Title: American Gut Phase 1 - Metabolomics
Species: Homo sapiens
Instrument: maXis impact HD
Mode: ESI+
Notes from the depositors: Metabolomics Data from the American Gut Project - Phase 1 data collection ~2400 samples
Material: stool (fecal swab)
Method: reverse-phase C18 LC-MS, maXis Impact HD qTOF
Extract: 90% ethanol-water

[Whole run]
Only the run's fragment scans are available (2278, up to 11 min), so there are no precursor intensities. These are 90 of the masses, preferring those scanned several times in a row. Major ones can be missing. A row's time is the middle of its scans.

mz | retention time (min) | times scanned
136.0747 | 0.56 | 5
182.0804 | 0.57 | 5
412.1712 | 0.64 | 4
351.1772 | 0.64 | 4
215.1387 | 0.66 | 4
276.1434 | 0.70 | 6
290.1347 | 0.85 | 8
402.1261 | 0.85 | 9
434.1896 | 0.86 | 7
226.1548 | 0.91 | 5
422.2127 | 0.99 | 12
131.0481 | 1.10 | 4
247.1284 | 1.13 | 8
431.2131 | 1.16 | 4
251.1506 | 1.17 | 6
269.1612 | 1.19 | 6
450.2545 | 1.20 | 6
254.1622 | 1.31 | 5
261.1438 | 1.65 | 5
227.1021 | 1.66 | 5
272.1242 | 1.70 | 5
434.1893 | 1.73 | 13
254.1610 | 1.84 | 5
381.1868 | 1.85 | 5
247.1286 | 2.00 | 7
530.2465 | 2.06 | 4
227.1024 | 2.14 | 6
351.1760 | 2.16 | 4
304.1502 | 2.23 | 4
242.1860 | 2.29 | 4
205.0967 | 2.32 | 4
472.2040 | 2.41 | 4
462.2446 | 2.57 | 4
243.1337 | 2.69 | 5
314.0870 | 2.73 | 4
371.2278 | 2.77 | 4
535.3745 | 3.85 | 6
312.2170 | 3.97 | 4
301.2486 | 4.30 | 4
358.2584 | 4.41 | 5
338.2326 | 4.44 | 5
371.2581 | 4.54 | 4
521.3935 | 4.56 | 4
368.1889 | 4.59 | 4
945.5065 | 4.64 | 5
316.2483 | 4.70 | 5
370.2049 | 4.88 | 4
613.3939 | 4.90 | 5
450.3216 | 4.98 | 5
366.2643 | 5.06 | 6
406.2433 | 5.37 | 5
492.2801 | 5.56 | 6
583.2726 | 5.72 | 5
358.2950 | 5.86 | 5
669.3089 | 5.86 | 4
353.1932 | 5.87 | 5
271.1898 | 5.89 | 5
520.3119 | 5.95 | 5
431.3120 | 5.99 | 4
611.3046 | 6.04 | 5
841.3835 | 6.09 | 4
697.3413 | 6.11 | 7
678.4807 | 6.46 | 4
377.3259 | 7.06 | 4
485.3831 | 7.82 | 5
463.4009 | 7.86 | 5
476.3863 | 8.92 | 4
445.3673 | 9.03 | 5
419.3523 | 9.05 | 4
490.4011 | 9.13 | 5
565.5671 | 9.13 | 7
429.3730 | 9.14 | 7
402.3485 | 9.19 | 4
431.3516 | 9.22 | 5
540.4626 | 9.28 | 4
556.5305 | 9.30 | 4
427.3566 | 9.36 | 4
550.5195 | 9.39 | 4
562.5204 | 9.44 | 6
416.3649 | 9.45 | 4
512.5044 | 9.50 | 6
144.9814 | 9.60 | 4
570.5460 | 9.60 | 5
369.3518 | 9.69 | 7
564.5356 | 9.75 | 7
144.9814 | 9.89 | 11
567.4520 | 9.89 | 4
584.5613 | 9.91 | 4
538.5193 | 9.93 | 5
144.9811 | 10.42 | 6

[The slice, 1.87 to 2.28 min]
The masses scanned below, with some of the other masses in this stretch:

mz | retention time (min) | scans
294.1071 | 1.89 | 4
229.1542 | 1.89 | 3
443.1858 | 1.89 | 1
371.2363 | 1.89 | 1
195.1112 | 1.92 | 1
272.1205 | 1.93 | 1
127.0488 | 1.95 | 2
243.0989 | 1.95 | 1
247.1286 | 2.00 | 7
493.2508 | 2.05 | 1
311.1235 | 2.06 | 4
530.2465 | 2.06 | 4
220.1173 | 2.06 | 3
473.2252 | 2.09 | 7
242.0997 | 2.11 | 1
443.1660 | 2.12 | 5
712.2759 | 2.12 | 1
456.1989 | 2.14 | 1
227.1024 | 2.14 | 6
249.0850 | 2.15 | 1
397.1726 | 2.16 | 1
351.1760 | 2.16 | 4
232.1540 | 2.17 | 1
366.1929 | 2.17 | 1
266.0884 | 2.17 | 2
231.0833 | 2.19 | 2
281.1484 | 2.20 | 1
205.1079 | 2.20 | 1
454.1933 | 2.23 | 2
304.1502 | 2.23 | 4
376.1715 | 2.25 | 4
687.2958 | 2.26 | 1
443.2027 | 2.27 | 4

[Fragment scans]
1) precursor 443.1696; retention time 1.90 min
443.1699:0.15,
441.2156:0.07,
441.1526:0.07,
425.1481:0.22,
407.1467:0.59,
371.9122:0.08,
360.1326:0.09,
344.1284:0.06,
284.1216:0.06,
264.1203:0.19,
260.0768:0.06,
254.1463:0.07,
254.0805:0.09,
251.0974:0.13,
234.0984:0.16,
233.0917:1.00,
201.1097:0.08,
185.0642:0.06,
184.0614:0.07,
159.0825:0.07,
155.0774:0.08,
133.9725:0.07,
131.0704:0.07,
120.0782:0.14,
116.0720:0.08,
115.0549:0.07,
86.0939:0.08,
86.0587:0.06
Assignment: Losses from the precursor: 2 H2O to 407.1467. Fragments with one fitting formula: 131.0704 C6H11O3+, 86.0587 C4H8NO+. Formula: undetermined. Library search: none.

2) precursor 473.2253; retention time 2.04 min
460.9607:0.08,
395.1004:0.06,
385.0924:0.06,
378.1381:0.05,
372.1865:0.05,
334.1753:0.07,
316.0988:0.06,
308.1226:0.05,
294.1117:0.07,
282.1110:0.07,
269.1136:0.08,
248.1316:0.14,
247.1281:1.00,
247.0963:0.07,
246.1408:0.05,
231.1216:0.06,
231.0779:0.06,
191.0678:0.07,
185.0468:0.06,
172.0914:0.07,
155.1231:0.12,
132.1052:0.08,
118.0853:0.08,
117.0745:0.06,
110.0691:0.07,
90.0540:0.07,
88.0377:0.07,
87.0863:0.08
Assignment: Fragments with one fitting formula: 118.0853 C5H12NO2+, 90.0540 C3H8NO2+. Formula: undetermined. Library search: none.

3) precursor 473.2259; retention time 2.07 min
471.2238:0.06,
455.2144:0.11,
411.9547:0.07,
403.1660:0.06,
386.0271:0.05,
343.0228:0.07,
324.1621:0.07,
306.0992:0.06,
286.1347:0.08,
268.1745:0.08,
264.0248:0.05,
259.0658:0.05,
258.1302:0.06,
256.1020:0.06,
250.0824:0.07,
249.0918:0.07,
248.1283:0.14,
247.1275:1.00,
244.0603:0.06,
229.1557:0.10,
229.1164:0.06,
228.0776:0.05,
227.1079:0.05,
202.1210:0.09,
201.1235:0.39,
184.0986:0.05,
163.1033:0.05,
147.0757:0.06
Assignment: Losses from the precursor: H2O to 455.2144. Fragments with one fitting formula: 147.0757 C5H11N2O3+. Candidate ion formulas, none certain: C23H34N2NaO7+, score 0.20. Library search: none.

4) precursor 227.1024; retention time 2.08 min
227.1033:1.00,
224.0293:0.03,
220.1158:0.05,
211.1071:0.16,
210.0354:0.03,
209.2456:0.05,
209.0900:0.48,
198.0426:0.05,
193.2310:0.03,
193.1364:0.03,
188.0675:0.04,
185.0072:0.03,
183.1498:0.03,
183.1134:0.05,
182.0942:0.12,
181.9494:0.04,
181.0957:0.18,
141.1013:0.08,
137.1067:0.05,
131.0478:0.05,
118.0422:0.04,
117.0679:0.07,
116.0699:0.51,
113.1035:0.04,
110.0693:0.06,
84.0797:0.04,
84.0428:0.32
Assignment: Losses from the precursor: H2O to 209.0900, CH2O2 to 181.0957, C3H2O3 to 141.1013. Fragments with one fitting formula: 137.1067 C8H13N2+, 116.0699 C5H10NO2+, 84.0797 C5H10N+. Formula: undetermined. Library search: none.

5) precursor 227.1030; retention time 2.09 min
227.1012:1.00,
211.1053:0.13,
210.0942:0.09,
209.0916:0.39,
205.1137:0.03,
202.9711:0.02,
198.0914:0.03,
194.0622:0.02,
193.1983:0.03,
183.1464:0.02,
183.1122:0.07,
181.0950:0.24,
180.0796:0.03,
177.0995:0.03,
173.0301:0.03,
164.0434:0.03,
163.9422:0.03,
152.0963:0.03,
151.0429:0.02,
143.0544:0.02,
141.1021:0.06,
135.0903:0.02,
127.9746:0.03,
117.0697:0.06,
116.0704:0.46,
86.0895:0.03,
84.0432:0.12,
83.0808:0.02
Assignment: Tentatively Cyclo(Pro-Glu), O=C(O)CCC1NC(=O)C2CCCN2C1=O or a related isomer (C10H14N2O4, [M+H]+). Estimated probability 0.58. Likely class: Carboxylic acids and derivatives. A better scan would help confirm this.
Peak formulas, by exact mass:
m/z 227.1012 C10H15N2O4+ precursor
m/z 209.0916 C10H13N2O3+ loss of H2O
m/z 183.1122 C9H15N2O2+ loss of CO2
m/z 141.1021 C7H13N2O+ loss of C3H2O3
m/z 135.0903 C8H11N2+ loss of C2H4O4
m/z 117.0697 C9H9+
m/z 116.0704 C5H10NO2+
m/z 84.0432 C4H6NO+

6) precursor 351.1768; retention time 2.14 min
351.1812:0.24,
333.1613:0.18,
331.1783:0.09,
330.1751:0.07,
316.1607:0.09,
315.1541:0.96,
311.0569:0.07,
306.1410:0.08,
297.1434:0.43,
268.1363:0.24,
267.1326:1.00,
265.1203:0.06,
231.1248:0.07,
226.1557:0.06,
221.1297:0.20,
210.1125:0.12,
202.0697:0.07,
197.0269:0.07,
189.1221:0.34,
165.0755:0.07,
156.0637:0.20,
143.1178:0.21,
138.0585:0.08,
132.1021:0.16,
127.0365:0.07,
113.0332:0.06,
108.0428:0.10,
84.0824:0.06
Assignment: Likely formula C14H26N2O8 ([M+H]+, ion C14H27N2O8+). A better scan would help confirm this. Estimated probability 0.71.
Peak formulas, by exact mass:
m/z 315.1541 C14H23N2O6+ loss of 2 H2O
m/z 297.1434 C14H21N2O5+ loss of 3 H2O
m/z 267.1326 C13H19N2O4+
m/z 210.1125 C11H16NO3+
m/z 202.0697 C8H12NO5+
m/z 189.1221 C8H17N2O3+
m/z 165.0755 C6H13O5+
m/z 143.1178 C7H15N2O+
m/z 132.1021 C6H14NO2+
m/z 113.0332 C4H5N2O2+

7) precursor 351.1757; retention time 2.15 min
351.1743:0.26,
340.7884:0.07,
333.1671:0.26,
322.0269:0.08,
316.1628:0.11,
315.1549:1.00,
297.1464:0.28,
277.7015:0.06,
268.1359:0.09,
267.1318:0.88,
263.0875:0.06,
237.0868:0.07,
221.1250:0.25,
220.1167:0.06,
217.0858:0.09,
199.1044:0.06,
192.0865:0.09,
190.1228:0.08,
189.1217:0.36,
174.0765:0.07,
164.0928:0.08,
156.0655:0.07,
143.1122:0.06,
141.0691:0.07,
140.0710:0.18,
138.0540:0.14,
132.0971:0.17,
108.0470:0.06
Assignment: Likely formula C14H26N2O8 ([M+H]+, ion C14H27N2O8+). Estimated probability 0.76.
Peak formulas, by exact mass:
m/z 351.1743 C14H27N2O8+ precursor
m/z 316.1628 C14H24N2O6+•
m/z 315.1549 C14H23N2O6+ loss of 2 H2O
m/z 267.1318 C13H19N2O4+
m/z 263.0875 C9H15N2O7+ loss of C5H12O
m/z 237.0868 C11H13N2O4+
m/z 220.1167 C9H18NO5+
m/z 217.0858 C13H13O3+
m/z 192.0865 C7H14NO5+
m/z 189.1217 C8H17N2O3+
m/z 156.0655 C7H10NO3+
m/z 141.0691 C11H9+
m/z 138.0540 C7H8NO2+

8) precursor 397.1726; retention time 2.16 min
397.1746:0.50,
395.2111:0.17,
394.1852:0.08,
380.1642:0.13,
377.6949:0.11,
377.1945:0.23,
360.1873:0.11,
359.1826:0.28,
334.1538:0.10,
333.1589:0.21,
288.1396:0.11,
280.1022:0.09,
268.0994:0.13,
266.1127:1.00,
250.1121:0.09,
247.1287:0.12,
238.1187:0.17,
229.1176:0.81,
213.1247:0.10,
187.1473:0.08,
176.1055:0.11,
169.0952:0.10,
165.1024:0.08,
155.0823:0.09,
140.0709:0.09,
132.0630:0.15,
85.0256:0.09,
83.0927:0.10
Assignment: Formula: undetermined. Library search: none.

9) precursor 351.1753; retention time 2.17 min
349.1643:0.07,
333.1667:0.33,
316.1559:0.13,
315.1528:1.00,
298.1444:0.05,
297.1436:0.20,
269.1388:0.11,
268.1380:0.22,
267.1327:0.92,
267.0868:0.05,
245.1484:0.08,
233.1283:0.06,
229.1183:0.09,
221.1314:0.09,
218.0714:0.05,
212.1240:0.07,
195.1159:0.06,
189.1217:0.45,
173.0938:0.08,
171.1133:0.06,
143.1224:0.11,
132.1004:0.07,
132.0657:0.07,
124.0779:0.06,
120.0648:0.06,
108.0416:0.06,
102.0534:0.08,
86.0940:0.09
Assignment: Likely formula C14H26N2O8 ([M+H]+, ion C14H27N2O8+). Estimated probability 0.78.
Chance of each structure for C14H26N2O8 [M+H]+:
CC(C)CC(NC(=O)CNCC(=O)C(O)C(O)C(O)CO)C(=O)O (in silico) (9%)
CC(C)CC(NC(=O)CNC(C=O)C(O)C(O)C(O)CO)C(=O)O (in silico) (8%)
other (83%)
Peak formulas, by exact mass:
m/z 315.1528 C14H23N2O6+ loss of 2 H2O
m/z 297.1436 C14H21N2O5+ loss of 3 H2O
m/z 267.1327 C13H19N2O4+
m/z 245.1484 C11H21N2O4+
m/z 233.1283 C13H17N2O2+
m/z 229.1183 C10H17N2O4+
m/z 189.1217 C8H17N2O3+
m/z 132.1004 C6H14NO2+
m/z 132.0657 C5H10NO3+
m/z 120.0648 C4H10NO3+

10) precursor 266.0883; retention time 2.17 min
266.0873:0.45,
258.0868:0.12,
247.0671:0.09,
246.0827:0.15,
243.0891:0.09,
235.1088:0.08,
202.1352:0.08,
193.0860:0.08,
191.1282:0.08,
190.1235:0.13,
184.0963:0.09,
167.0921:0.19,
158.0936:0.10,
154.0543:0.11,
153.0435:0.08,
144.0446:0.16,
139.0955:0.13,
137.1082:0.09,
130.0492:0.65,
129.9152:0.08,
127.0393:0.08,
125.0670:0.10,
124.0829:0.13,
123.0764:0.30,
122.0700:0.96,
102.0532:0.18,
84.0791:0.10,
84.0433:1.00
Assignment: Candidate ion formulas, none certain: C10H12N5O4+, score 0.79. Top candidate: [M+H]+ of C10H11N5O4. Assuming C10H12N5O4+: assigned ions: 167.0921 C7H11N4O+, 130.0492 C5H8NO3+, 127.0393 C6H7O3+, 122.0700 C6H8N3+, 84.0433 C4H6NO+. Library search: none.

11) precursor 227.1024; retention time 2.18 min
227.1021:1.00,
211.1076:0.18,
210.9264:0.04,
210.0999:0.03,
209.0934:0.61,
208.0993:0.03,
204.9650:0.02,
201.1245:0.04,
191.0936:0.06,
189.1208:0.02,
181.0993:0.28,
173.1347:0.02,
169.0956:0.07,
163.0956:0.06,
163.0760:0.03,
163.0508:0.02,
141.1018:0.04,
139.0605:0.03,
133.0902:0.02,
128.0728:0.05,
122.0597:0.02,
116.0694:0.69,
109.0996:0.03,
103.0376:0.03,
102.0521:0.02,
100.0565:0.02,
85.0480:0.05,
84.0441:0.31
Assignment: Composition C10H15N2O4+; not identified further. A better scan would help confirm this.

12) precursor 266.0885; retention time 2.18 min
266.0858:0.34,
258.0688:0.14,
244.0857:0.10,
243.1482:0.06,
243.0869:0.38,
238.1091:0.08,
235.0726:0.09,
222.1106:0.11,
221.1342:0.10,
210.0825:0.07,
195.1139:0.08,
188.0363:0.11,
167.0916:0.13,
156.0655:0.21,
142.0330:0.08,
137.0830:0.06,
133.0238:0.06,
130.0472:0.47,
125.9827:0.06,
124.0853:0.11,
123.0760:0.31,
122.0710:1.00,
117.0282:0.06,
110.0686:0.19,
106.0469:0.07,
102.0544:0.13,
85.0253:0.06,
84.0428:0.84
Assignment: Fragments with one fitting formula: 156.0655 C7H10NO3+, 102.0544 C4H8NO2+. Formula: undetermined. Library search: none.

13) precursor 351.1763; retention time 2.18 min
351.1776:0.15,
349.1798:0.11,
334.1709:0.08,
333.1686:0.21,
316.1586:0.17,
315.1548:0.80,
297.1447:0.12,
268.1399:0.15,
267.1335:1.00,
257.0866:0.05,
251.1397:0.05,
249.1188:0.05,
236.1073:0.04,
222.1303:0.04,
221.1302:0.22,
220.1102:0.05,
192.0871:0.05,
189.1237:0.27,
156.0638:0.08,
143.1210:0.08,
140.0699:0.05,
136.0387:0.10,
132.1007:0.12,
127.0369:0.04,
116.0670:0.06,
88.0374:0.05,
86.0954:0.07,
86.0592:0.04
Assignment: Likely formula C14H26N2O8 ([M+H]+, ion C14H27N2O8+). A better scan would help confirm this. Estimated probability 0.71.
Peak formulas, by exact mass:
m/z 351.1776 C14H27N2O8+ precursor
m/z 315.1548 C14H23N2O6+ loss of 2 H2O
m/z 268.1399 C13H20N2O4+•
m/z 267.1335 C13H19N2O4+
m/z 156.0638 C7H10NO3+
m/z 140.0699 C7H10NO2+
m/z 136.0387 C7H6NO2+
m/z 132.1007 C6H14NO2+
m/z 86.0954 C5H12N+
m/z 86.0592 C4H8NO+

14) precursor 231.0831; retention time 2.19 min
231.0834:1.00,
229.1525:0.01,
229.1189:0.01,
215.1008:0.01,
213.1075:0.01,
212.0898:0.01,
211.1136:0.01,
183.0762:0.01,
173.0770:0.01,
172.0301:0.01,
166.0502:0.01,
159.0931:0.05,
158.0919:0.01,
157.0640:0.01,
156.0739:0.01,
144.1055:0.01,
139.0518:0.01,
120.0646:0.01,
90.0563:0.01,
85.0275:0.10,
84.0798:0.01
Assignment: Fragments with one fitting formula: 120.0646 C4H10NO3+, 84.0798 C5H10N+. Formula: undetermined. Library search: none.

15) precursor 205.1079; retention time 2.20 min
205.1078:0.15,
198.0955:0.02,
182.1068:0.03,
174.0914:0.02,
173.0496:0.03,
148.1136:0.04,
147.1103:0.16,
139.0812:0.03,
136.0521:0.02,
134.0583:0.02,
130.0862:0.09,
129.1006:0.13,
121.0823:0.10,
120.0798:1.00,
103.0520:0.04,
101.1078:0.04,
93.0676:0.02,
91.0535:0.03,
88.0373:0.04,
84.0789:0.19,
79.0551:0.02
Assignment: Fragments with one fitting formula: 130.0862 C6H12NO2+, 120.0798 C8H10N+. Possible markers: 120.0798 (phenylalanine immonium). Formula: undetermined. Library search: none.

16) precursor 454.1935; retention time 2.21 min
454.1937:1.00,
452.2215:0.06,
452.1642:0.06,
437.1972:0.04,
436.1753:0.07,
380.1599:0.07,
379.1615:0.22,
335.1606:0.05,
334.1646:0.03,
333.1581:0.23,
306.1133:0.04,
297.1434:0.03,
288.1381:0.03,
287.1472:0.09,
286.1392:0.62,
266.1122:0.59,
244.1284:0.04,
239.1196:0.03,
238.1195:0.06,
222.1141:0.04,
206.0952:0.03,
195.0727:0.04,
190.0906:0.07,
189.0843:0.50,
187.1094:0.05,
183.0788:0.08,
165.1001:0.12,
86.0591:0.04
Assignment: Best ion formula, uncertain: C19H28N5O8+. This ion alone may not settle the call. Estimated probability 0.56.
Peak formulas, by exact mass:
m/z 454.1937 C19H28N5O8+ precursor
m/z 297.1434 C14H21N2O5+
m/z 288.1381 C8H22N3O8+
m/z 286.1392 C12H20N3O5+
m/z 266.1122 C12H16N3O4+
m/z 244.1284 C10H18N3O4+
m/z 206.0952 C15H12N+
m/z 183.0788 C13H11O+
m/z 165.1001 C7H11N5+•
m/z 86.0591 C4H8NO+

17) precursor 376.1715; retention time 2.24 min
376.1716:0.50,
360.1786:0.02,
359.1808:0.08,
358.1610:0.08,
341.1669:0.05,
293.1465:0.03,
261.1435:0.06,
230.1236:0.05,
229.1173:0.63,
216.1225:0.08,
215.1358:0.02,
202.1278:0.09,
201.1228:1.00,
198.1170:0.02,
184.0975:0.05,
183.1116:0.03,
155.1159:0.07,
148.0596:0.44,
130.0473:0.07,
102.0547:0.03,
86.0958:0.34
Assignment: Likely formula C15H25N3O8 ([M+H]+, ion C15H26N3O8+). Estimated probability 0.97.
Chance of each structure for C15H25N3O8 [M+H]+:
Asp-Ile-Glu, CCC(C)C(NC(=O)C(N)CC(=O)O)C(=O)NC(CCC(=O)O)C(=O)O (11%)
Asp-Leu-Glu, CC(C)CC(NC(=O)C(N)CC(=O)O)C(=O)NC(CCC(=O)O)C(=O)O (9%)
CC(C)CC(NC(=O)CC(N)C(=O)O)C(=O)NC(CCC(=O)O)C(=O)O (in silico) (4%)
other (76%)
Peak formulas, by exact mass:
m/z 376.1716 C15H26N3O8+ precursor
m/z 358.1610 C15H24N3O7+ loss of H2O
m/z 261.1435 C11H21N2O5+
m/z 229.1173 C10H17N2O4+
m/z 216.1225 C10H18NO4+
m/z 201.1228 C9H17N2O3+
m/z 148.0596 C5H10NO4+
m/z 86.0958 C5H12N+

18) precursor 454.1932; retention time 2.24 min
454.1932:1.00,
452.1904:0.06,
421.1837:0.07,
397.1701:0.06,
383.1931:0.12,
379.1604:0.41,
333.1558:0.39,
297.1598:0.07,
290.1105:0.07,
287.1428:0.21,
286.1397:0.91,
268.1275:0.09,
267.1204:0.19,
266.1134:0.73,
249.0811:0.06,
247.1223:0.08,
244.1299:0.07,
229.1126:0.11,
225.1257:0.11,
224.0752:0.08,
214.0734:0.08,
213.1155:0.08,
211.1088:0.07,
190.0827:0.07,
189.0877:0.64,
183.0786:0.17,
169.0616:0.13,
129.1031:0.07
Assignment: Best ion formula, uncertain: C19H28N5O8+. This ion alone may not settle the call. Estimated probability 0.52.
Peak formulas, by exact mass:
m/z 397.1701 C17H25N4O7+ loss of C2H3NO
m/z 379.1604 C17H23N4O6+ loss of C2H5NO2
m/z 297.1598 C18H21N2O2+
m/z 290.1105 C14H16N3O4+
m/z 268.1275 C12H18N3O4+
m/z 267.1204 C14H19O5+
m/z 249.0811 C7H13N4O6+
m/z 247.1223 C17H15N2+
m/z 229.1126 C5H17N4O6+
m/z 225.1257 C16H17O+
m/z 224.0752 C7H14NO7+
m/z 189.0877 C10H11N3O+•
m/z 169.0616 C10H7N3+•

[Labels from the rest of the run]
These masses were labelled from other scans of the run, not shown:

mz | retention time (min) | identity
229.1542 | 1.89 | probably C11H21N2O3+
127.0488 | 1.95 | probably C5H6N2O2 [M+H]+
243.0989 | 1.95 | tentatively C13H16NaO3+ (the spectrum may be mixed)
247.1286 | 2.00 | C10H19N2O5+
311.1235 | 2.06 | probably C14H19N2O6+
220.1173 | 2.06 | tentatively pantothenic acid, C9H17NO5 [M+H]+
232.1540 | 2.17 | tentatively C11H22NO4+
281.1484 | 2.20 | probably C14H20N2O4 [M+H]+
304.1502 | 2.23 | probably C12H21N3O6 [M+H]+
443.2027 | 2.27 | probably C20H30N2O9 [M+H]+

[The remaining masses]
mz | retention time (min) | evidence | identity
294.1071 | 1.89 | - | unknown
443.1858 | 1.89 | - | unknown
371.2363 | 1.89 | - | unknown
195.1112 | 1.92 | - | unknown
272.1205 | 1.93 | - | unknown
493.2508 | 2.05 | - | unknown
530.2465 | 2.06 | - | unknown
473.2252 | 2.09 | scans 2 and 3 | unknown
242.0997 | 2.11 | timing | probably [M+Na]+ of the molecule that gives 220.1173 (tentatively pantothenic acid)
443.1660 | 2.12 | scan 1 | unknown
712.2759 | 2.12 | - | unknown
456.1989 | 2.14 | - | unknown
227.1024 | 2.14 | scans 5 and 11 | tentatively Cyclo(Pro-Glu) or an isomer, C10H14N2O4 [M+H]+
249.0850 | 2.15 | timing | probably [M+Na]+ of the molecule that gives 227.1024 (tentatively Cyclo(Pro-Glu) or an isomer)
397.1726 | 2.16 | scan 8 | unknown
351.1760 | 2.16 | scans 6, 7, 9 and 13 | probably C14H26N2O8 [M+H]+
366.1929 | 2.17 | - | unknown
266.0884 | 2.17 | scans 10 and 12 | unknown
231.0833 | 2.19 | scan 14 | unknown
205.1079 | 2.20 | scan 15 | unknown
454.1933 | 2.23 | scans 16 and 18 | tentatively C19H28N5O8+
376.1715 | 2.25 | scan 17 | probably C15H25N3O8 [M+H]+
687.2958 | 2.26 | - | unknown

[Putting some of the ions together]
- At 2.06 min, 2 masses probably come from one molecule, tentatively pantothenic acid (C9H17NO5): 220.1173 [M+H]+ and 242.0997 [M+Na]+.
- At 2.14 min, 2 masses probably come from one molecule, tentatively Cyclo(Pro-Glu) or an isomer (C10H14N2O4): 227.1024 [M+H]+ and 249.0850 [M+Na]+.